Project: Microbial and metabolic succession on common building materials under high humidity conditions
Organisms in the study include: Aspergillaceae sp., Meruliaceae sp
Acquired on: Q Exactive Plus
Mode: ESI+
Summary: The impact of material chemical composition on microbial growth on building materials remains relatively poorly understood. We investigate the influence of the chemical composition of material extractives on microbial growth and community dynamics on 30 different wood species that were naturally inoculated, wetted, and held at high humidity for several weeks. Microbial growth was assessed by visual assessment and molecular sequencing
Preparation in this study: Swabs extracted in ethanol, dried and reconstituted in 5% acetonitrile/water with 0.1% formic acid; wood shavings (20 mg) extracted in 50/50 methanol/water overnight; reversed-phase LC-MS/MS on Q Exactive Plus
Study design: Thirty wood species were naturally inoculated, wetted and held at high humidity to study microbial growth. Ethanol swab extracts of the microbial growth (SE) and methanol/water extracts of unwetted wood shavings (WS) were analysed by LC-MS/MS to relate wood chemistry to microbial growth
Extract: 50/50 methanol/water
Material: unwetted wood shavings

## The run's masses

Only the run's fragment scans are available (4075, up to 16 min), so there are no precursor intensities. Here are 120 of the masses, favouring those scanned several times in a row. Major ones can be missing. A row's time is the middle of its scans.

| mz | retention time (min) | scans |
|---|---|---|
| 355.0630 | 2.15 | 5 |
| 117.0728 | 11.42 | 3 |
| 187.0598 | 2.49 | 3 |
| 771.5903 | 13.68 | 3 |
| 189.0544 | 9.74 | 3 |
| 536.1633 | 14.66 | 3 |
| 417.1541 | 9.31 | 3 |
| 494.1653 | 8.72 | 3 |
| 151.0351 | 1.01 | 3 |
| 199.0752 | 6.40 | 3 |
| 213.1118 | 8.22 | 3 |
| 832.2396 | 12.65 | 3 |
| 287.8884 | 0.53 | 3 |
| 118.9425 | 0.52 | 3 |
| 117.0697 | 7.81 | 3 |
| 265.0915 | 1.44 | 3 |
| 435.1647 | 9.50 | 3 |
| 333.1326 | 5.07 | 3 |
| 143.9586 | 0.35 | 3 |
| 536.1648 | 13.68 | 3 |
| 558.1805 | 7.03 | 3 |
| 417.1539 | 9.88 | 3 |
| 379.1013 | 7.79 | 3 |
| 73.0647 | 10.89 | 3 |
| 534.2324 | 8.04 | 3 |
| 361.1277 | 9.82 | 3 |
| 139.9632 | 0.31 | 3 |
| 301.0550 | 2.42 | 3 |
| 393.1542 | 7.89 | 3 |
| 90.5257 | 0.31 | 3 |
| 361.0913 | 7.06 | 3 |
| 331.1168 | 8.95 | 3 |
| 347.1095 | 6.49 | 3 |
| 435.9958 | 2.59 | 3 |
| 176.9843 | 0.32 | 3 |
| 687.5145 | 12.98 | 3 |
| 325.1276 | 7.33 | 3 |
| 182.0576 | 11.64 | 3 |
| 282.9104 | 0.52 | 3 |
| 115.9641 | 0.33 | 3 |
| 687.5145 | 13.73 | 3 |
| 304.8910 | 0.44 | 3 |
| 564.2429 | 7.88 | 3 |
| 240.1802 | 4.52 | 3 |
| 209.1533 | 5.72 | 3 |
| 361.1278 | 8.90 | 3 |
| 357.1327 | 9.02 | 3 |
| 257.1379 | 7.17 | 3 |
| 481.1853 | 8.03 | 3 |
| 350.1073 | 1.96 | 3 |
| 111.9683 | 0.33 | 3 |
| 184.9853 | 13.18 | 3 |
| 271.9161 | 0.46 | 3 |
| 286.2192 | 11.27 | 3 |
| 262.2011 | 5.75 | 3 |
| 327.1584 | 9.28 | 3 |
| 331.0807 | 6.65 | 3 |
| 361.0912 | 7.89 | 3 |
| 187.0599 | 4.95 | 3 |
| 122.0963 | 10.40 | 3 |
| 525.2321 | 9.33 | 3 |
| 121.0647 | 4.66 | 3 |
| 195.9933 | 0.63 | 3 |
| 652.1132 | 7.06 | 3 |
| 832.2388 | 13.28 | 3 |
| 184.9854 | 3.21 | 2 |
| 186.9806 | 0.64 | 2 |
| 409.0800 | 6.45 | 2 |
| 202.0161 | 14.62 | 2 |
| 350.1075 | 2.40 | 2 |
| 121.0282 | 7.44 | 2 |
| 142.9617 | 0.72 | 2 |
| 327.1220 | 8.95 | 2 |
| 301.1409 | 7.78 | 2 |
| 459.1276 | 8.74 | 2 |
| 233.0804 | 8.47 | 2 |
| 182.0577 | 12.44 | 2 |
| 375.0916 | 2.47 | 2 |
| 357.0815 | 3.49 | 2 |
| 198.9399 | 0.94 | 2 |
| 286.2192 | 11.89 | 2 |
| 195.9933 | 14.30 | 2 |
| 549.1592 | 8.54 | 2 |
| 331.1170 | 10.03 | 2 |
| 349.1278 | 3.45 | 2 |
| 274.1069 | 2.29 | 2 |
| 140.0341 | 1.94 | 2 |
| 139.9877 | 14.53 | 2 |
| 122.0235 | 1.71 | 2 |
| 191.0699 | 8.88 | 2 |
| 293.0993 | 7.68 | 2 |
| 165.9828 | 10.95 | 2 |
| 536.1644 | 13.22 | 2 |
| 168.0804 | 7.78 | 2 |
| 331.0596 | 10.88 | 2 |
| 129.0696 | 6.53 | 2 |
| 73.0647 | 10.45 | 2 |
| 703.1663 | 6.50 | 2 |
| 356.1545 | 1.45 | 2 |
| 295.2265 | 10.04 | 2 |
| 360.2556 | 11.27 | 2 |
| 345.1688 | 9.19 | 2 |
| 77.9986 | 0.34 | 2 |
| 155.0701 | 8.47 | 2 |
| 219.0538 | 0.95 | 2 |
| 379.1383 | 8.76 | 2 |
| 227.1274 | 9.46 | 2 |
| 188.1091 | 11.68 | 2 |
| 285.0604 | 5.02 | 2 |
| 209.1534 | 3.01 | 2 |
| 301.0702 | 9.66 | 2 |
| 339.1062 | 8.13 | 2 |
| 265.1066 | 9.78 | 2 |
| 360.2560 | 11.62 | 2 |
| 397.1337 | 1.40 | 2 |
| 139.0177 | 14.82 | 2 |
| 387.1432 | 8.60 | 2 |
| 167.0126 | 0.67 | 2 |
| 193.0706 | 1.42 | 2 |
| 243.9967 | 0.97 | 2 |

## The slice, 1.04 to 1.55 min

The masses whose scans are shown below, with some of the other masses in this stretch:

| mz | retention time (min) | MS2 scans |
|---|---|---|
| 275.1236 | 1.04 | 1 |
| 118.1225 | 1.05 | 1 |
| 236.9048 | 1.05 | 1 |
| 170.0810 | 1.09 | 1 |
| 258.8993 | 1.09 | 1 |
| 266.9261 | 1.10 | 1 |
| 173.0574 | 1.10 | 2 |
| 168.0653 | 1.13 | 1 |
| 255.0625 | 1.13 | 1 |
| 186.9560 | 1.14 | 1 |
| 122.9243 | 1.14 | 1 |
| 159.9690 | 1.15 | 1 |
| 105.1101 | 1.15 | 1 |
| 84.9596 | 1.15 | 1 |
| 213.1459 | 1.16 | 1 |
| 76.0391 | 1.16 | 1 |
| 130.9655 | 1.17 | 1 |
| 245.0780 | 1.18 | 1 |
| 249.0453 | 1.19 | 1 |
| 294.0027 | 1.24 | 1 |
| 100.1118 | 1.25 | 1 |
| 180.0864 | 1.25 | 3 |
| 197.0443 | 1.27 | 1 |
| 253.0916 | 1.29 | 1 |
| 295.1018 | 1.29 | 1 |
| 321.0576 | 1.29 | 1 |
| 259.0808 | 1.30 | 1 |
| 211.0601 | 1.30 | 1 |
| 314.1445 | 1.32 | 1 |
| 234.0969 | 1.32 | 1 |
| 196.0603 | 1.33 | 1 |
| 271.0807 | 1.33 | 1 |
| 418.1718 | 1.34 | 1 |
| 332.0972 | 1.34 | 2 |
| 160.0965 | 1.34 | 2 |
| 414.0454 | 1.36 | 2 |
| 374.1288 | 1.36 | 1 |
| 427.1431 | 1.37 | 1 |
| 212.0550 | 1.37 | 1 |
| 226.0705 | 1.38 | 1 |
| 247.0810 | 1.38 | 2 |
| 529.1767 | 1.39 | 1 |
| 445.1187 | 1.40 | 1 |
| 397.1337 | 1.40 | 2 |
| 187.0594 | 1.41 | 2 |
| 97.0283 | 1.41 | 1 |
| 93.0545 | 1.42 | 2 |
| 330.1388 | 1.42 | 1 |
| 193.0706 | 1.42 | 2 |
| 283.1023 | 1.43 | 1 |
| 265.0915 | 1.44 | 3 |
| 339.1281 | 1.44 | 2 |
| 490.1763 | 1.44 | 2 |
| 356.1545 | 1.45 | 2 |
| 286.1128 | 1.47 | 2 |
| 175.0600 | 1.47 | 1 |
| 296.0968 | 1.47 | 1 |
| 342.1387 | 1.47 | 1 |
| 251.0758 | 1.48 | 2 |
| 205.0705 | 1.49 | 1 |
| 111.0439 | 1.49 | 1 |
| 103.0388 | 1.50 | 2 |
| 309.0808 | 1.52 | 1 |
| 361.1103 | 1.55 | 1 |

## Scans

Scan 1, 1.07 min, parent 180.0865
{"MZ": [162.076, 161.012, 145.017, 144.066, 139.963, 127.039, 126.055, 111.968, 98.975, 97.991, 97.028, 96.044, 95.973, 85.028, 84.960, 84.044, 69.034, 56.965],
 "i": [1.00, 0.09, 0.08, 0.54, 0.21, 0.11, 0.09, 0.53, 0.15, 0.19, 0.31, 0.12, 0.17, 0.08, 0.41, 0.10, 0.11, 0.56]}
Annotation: Ion C6H14NO5+, likely [M+H]+ of C6H13NO5; structure open. Some main peaks are unassigned, so the spectrum may be mixed.

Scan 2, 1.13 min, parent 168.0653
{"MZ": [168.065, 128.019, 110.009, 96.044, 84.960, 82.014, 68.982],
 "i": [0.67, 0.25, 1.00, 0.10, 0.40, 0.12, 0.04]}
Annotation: Tentative composition C8H10NO3+. Some main peaks are unassigned, so the spectrum may be mixed.

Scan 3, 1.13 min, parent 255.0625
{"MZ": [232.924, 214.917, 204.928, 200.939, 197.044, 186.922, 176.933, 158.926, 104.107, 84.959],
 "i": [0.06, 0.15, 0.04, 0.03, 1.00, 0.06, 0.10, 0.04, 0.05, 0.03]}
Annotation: Ion formula C10H16KO5+; adduct and structure open. This ion alone may not settle the call. Some main peaks are unassigned, so the spectrum may be mixed.

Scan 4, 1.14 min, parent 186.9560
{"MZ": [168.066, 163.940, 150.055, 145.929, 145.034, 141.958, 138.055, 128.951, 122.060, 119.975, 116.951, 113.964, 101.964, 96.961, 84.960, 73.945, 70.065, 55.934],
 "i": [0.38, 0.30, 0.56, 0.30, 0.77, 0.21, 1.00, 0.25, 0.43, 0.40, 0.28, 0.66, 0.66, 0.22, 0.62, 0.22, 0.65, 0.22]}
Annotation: Likely inorganic or metal-containing ion. This scan alone may not settle the call.

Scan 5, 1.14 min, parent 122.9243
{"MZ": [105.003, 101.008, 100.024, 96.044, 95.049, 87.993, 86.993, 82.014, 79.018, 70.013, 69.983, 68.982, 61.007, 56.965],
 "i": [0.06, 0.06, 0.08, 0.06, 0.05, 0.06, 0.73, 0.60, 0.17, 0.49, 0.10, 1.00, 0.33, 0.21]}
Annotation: No annotation.

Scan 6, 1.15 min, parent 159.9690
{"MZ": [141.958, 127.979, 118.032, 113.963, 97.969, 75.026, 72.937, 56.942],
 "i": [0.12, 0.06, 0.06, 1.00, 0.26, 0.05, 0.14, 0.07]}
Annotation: Likely inorganic or metal-containing ion.

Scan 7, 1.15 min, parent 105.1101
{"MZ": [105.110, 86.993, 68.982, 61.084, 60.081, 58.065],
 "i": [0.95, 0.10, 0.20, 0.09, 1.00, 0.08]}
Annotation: [M]+ of C5H14NO, probably Choline, C[N+](C)(C)CCO. Likely class: Organonitrogen compounds. The selected precursor is its M+1 isotope peak.

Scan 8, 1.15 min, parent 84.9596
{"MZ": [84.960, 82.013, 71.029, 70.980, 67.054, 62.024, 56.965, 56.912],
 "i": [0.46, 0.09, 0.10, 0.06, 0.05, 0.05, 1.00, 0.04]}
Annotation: Neutral losses: CO to 56.965.

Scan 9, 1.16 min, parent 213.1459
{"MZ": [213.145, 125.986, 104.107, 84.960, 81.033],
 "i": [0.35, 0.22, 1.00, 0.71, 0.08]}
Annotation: Likely inorganic or metal-containing ion. This scan alone may not settle the call.

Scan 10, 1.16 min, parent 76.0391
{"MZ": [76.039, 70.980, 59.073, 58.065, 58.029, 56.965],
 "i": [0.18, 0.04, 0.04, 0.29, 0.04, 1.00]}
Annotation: Tentative composition C2H6NO2+. Some main peaks are unassigned, so the spectrum may be mixed.

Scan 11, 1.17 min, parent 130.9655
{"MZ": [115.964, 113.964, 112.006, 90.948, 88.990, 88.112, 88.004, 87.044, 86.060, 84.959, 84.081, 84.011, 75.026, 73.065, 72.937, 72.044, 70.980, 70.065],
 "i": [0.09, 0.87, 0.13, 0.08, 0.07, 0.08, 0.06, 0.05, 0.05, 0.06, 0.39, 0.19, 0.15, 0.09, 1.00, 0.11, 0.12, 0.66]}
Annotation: No annotation.

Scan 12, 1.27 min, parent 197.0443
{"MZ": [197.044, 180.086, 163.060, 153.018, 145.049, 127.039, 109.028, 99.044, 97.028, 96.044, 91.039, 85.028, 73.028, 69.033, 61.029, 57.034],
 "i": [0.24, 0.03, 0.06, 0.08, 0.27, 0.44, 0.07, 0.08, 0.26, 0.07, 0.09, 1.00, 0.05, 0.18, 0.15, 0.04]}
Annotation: Tentative composition C9H9O5+.
Annotated peaks:
61.029 C2H5O2+
69.033 C4H5O+
73.028 C3H5O2+
85.028 C4H5O2+
97.028 C5H5O2+
99.044 C5H7O2+
109.028 C6H5O2+
127.039 C6H7O3+
153.018 C7H5O4+
197.044 precursor

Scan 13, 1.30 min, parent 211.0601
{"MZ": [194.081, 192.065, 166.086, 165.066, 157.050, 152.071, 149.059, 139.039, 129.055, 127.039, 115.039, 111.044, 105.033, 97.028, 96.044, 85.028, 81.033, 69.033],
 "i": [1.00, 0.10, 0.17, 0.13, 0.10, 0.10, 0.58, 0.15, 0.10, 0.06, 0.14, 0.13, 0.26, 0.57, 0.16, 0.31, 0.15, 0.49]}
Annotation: Ion formula C10H11O5+; adduct and structure open. This ion alone may not settle the call.
Annotated peaks:
69.033 C4H5O+
81.033 C5H5O+
85.028 C4H5O2+
97.028 C5H5O2+
105.033 C7H5O+
111.044 C6H7O2+
115.039 C5H7O3+
127.039 C6H7O3+
129.055 C6H9O3+
139.039 C7H7O3+
149.059 C9H9O2+
157.050 C7H9O4+

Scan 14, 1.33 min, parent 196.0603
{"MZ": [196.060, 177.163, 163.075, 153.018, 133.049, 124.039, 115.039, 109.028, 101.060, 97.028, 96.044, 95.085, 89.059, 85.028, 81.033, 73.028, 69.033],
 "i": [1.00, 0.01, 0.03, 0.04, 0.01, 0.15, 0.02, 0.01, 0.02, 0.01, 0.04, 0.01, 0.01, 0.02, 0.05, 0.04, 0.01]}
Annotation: Ion formula C9H10NO4+; adduct and structure open.
Annotated peaks:
69.033 C4H5O+
73.028 C3H5O2+
81.033 C5H5O+
85.028 C4H5O2+
96.044 C5H6NO+
97.028 C5H5O2+
109.028 C6H5O2+
115.039 C5H7O3+
124.039 C6H6NO2+
153.018 C7H5O4+
196.060 precursor

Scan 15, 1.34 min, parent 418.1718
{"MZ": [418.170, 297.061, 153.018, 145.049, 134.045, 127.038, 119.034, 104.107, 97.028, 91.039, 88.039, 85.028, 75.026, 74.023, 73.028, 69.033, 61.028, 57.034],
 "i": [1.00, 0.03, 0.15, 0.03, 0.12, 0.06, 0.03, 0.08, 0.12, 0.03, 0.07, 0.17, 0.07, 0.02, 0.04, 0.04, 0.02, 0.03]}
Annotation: Tentative composition C19H24N5O6+.
Annotated peaks:
57.034 C3H5O+
61.028 C2H5O2+
69.033 C4H5O+
73.028 C3H5O2+
74.023 C2H4NO2+
85.028 C4H5O2+
88.039 C3H6NO2+
91.039 C3H7O3+
97.028 C5H5O2+
104.107 C5H14NO+
119.034 C4H7O4+
127.038 C6H7O3+
134.045 C4H8NO4+
145.049 C6H9O4+
153.018 C7H5O4+
418.170 precursor

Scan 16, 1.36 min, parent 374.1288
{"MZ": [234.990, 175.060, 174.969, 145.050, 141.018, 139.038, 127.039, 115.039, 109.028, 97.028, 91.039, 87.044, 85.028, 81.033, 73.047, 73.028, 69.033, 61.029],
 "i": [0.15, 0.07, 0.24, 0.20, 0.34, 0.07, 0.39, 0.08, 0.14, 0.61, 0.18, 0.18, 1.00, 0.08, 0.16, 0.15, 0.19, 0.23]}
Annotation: Ion C12H24NO12+, likely [M+NH4]+ of C12H20O12; structure open.
Annotated peaks:
61.029 C2H5O2+
69.033 C4H5O+
73.028 C3H5O2+
81.033 C5H5O+
85.028 C4H5O2+
87.044 C4H7O2+
91.039 C3H7O3+
97.028 C5H5O2+
109.028 C6H5O2+
115.039 C5H7O3+
127.039 C6H7O3+
139.038 C7H7O3+
141.018 C6H5O4+
145.050 C6H9O4+
175.060 C7H11O5+
Chance of each structure for C12H20O12 [M+NH4]+:
Glca-gal, O=C(O)C1OC(OC2C(O)C(O)OC(CO)C2O)C(O)C(O)C1O (0.06)
4-O-Glucopyranuronosyl-galactose, O=C(O)C1OC(OC2C(CO)OC(O)C(O)C2O)C(O)C(O)C1O (0.04)
something else (0.90)

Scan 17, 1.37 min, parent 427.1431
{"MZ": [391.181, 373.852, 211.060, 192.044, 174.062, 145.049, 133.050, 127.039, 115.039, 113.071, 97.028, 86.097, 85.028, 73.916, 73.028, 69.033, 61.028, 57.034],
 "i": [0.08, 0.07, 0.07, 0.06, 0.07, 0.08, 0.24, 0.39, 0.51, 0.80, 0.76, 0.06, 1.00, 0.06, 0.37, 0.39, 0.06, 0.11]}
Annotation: Ion formula C16H27O13+; adduct and structure open.
Annotated peaks:
57.034 C3H5O+
61.028 C2H5O2+
69.033 C4H5O+
73.028 C3H5O2+
85.028 C4H5O2+
97.028 C5H5O2+
115.039 C5H7O3+
127.039 C6H7O3+
133.050 C5H9O4+
145.049 C6H9O4+
211.060 C10H11O5+

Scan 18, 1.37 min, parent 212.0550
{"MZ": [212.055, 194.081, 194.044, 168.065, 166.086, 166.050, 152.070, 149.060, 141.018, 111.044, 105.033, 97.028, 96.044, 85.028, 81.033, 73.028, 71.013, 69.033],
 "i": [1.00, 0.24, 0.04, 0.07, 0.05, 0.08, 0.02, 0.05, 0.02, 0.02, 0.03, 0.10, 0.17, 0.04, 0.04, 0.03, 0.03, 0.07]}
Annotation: Ion formula C9H10NO5+; adduct and structure open.
Annotated peaks:
69.033 C4H5O+
71.013 C3H3O2+
73.028 C3H5O2+
81.033 C5H5O+
85.028 C4H5O2+
96.044 C5H6NO+
97.028 C5H5O2+
105.033 C7H5O+
111.044 C6H7O2+
141.018 C6H5O4+
166.050 C8H8NO3+
168.065 C8H10NO3+
194.044 C9H8NO4+
212.055 precursor

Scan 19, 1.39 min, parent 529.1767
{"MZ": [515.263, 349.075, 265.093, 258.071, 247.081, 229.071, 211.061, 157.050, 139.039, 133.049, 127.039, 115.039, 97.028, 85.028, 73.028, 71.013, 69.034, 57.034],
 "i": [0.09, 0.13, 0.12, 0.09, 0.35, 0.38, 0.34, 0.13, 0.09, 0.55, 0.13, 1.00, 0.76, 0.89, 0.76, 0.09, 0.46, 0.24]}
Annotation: Tentative composition C20H33O16+.
Annotated peaks:
57.034 C3H5O+
69.034 C4H5O+
71.013 C3H3O2+
73.028 C3H5O2+
85.028 C4H5O2+
97.028 C5H5O2+
115.039 C5H7O3+
127.039 C6H7O3+
133.049 C5H9O4+
139.039 C7H7O3+
157.050 C7H9O4+
211.061 C10H11O5+
229.071 C10H13O6+
247.081 C10H15O7+

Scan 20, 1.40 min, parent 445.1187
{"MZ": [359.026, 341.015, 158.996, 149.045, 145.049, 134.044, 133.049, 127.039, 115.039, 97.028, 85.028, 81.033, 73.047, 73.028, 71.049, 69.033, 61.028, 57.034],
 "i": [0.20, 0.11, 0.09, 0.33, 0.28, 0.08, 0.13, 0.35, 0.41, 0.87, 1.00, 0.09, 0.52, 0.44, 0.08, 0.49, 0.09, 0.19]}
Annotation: Low-mass fragments fit 149.045 C5H9O5+, 145.049 C6H9O4+, 127.039 C6H7O3+, 115.039 C5H7O3+, 97.028 C5H5O2+, 85.028 C4H5O2+, 81.033 C5H5O+, 73.028 C3H5O2+, 71.049 C4H7O+, 69.033 C4H5O+, 61.028 C2H5O2+, 57.034 C3H5O+.

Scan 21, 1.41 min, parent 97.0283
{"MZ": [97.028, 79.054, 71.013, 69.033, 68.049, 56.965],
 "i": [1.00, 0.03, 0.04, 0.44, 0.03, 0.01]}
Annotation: Ion formula C5H5O2+; adduct and structure open. Possibly formed in the source.
Annotated peaks:
69.033 C4H5O+
71.013 C3H3O2+
97.028 precursor

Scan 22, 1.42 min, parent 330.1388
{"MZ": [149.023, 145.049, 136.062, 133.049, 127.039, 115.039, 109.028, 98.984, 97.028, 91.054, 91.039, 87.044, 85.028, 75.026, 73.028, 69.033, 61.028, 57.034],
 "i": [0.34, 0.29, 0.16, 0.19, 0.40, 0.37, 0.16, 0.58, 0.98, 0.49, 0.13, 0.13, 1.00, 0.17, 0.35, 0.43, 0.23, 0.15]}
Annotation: Tentative composition C11H24NO10+.
Annotated peaks:
57.034 C3H5O+
61.028 C2H5O2+
69.033 C4H5O+
73.028 C3H5O2+
85.028 C4H5O2+
87.044 C4H7O2+
91.039 C3H7O3+
91.054 C7H7+
97.028 C5H5O2+
109.028 C6H5O2+
115.039 C5H7O3+
127.039 C6H7O3+
133.049 C5H9O4+
145.049 C6H9O4+
149.023 C8H5O3+
Chance of each structure for C11H20O10 [M+NH4]+:
Vicianose, OC1COC(OCC2OC(O)C(O)C(O)C2O)C(O)C1O (0.12)
beta-Gal-(1->3)-Ara, OCC1OC(OC2C(O)COC(O)C2O)C(O)C(O)C1O (0.06)
2-O-b-Galactopyranosyl-xylose, OCC1OC(OC2C(O)OCC(O)C2O)C(O)C(O)C1O (0.05)
sambubiose, OCC1OC(O)C(OC2OCC(O)C(O)C2O)C(O)C1O (0.05)
Galactose-beta-1,4-xylose, OCC1OC(OC2COC(O)C(O)C2O)C(O)C(O)C1O (0.04)
something else (0.68)

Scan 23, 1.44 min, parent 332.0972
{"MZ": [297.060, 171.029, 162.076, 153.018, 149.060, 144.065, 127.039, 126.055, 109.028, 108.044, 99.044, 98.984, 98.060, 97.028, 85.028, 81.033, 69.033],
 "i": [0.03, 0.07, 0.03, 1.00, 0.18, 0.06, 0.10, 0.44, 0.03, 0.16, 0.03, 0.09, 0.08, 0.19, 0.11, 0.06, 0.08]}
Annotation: Ion formula C13H18NO9+; adduct and structure open.
Annotated peaks:
69.033 C4H5O+
81.033 C5H5O+
85.028 C4H5O2+
97.028 C5H5O2+
98.060 C5H8NO+
108.044 C6H6NO+
126.055 C6H8NO2+
127.039 C6H7O3+
144.065 C6H10NO3+
149.060 C9H9O2+
153.018 C7H5O4+
171.029 C7H7O5+

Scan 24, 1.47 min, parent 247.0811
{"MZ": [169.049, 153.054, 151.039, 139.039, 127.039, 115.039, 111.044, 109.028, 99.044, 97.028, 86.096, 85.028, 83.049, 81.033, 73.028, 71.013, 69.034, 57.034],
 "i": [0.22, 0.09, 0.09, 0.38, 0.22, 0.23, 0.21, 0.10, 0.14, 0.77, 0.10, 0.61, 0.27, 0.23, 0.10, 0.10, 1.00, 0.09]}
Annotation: The ion is best explained as C10H15O7+.
Annotated peaks:
57.034 C3H5O+
69.034 C4H5O+
71.013 C3H3O2+
73.028 C3H5O2+
81.033 C5H5O+
83.049 C5H7O+
85.028 C4H5O2+
97.028 C5H5O2+
99.044 C5H7O2+
109.028 C6H5O2+
111.044 C6H7O2+
115.039 C5H7O3+
127.039 C6H7O3+
139.039 C7H7O3+
151.039 C8H7O3+
153.054 C8H9O3+
169.049 C8H9O4+

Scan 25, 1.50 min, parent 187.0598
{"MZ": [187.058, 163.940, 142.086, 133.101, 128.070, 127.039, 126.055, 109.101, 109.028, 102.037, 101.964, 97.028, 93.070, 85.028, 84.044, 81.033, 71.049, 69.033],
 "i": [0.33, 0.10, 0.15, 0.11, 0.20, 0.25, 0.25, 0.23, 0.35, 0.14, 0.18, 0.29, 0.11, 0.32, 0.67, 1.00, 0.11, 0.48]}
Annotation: Ion formula C8H11O5+; adduct and structure open.
Annotated peaks:
69.033 C4H5O+
71.049 C4H7O+
81.033 C5H5O+
85.028 C4H5O2+
97.028 C5H5O2+
109.028 C6H5O2+
127.039 C6H7O3+
187.058 precursor
Chance of each structure for C8H10O5 [M+H]+:
[(1R,5S,6S)-5,6-dihydroxy-4-oxocyclohex-2-en-1-yl] acetate, CC(=O)OC1C=CC(=O)C(O)C1O (0.18)
(7-hydroxy-3-oxo-2-oxabicyclo[2.2.1]heptan-6-yl) acetate, CC(=O)OC1CC2C(=O)OC1C2O (0.10)
[(1S,2S,6R)-2,6-dihydroxy-5-oxocyclohex-3-en-1-yl] acetate, CC(=O)OC1C(O)C=CC(=O)C1O (0.07)
something else (0.65)

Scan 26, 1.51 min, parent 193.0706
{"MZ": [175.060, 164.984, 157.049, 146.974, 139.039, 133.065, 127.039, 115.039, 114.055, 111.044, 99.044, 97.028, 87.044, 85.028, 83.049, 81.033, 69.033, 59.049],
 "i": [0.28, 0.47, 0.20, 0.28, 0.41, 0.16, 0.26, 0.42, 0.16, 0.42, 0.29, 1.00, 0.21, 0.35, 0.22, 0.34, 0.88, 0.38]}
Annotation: Ion C7H13O6+, likely [M+H]+ of C7H12O6; structure open.
Annotated peaks:
59.049 C3H7O+
69.033 C4H5O+
81.033 C5H5O+
83.049 C5H7O+
85.028 C4H5O2+
87.044 C4H7O2+
97.028 C5H5O2+
99.044 C5H7O2+
111.044 C6H7O2+
115.039 C5H7O3+
127.039 C6H7O3+
139.039 C7H7O3+
157.049 C7H9O4+
175.060 C7H11O5+

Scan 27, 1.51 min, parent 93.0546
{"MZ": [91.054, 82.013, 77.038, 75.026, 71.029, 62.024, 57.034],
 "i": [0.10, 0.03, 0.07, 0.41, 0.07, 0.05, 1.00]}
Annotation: Tentatively Glycerol, OCC(O)CO (C3H8O3, [M+H]+). This scan alone may not settle the call.
Annotated peaks:
57.034 C3H5O+
Chance of each structure for C3H8O3 [M+H]+:
Glycerol, OCC(O)CO (0.63)
propane-1,1,2-triol, CC(O)C(O)O (0.07)
propane-1,2,2-triol, CC(O)(O)CO (0.03)
something else (0.27)

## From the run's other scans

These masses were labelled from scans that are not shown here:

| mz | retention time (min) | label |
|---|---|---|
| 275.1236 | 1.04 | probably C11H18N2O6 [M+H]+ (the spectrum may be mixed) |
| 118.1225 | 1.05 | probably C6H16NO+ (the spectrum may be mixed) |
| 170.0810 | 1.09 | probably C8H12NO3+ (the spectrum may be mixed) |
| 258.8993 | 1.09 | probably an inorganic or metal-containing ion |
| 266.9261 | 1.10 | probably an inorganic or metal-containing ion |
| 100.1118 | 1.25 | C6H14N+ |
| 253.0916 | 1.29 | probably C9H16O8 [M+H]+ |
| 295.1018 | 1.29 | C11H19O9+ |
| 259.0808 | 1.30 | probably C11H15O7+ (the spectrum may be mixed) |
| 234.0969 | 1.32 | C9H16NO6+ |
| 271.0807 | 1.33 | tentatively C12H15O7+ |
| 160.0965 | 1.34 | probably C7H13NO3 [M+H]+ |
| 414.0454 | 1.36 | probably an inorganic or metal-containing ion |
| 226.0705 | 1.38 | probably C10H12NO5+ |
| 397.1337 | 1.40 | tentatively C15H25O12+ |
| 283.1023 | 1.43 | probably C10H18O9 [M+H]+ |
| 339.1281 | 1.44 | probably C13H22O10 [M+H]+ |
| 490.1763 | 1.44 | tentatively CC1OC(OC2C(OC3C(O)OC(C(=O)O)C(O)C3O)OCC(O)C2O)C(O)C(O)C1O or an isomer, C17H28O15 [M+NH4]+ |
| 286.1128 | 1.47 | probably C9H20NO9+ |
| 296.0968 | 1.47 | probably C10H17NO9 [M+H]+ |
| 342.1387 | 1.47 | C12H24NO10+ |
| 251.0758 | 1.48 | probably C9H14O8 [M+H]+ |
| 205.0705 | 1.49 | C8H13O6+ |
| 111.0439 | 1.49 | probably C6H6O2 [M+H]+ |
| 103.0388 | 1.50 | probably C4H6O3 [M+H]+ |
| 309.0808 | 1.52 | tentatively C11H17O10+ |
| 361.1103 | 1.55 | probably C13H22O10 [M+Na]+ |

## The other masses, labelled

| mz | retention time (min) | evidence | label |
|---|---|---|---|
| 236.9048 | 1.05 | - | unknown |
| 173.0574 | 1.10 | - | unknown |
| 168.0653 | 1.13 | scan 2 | tentatively C8H10NO3+ (the spectrum may be mixed) |
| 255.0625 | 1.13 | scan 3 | probably C10H16KO5+ (the spectrum may be mixed) |
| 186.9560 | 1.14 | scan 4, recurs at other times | probably an inorganic or metal-containing ion (perhaps background, or a peak's tail) |
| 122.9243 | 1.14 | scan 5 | unknown |
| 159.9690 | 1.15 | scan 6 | probably an inorganic or metal-containing ion |
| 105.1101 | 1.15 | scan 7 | perhaps an isotope peak of C5H14NO+ |
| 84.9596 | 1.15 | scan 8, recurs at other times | unknown (perhaps background, or a peak's tail) |
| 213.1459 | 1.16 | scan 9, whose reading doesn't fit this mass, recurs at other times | unknown (perhaps background, or a peak's tail) |
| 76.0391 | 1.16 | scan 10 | tentatively C2H6NO2+ (the spectrum may be mixed) |
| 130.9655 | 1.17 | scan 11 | unknown |
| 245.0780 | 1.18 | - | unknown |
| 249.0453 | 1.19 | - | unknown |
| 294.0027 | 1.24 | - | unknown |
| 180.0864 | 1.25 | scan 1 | probably C6H13NO5 [M+H]+ (the spectrum may be mixed) |
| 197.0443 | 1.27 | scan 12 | tentatively C9H9O5+ |
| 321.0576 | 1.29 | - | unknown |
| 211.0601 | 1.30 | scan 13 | probably C10H11O5+ |
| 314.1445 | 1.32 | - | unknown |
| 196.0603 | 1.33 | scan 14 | C9H10NO4+ |
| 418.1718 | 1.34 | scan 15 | tentatively C19H24N5O6+ |
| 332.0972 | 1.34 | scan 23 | C13H18NO9+ |
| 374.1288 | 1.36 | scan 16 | probably C12H20O12 [M+NH4]+ |
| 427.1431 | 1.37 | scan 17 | C16H27O13+ |
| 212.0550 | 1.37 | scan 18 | C9H10NO5+ |
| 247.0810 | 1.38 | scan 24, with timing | probably [M+H-2H2O]+ of the molecule that gives 283.1023 (C10H18O9) |
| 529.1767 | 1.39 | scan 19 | tentatively C20H33O16+ |
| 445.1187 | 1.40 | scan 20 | unknown |
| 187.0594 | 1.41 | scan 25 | C8H11O5+ |
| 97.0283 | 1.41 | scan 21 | C5H5O2+ |
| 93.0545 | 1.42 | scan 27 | tentatively Glycerol, C3H8O3 [M+H]+ |
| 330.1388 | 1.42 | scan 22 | tentatively C11H24NO10+ |
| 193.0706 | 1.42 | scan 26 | probably C7H12O6 [M+H]+ |
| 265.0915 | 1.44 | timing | probably [M+H-H2O]+ of the molecule that gives 283.1023 (C10H18O9) |
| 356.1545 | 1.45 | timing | probably [M+NH4]+ of the molecule that gives 339.1281 (C13H22O10) |
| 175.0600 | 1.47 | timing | probably [M+H-H2O]+ of the molecule that gives 193.0706 (C7H12O6) |

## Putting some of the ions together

- At 1.42 min, 2 masses probably come from one molecule, C7H12O6: 193.0706 [M+H]+ and 175.0600 [M+H-H2O]+.
- At 1.43 min, 3 masses probably come from one molecule, C10H18O9: 283.1023 [M+H]+, 265.0915 [M+H-H2O]+ and 247.0810 [M+H-2H2O]+.
- At 1.44 min, 2 masses probably come from one molecule, C13H22O10: 339.1281 [M+H]+ and 356.1545 [M+NH4]+.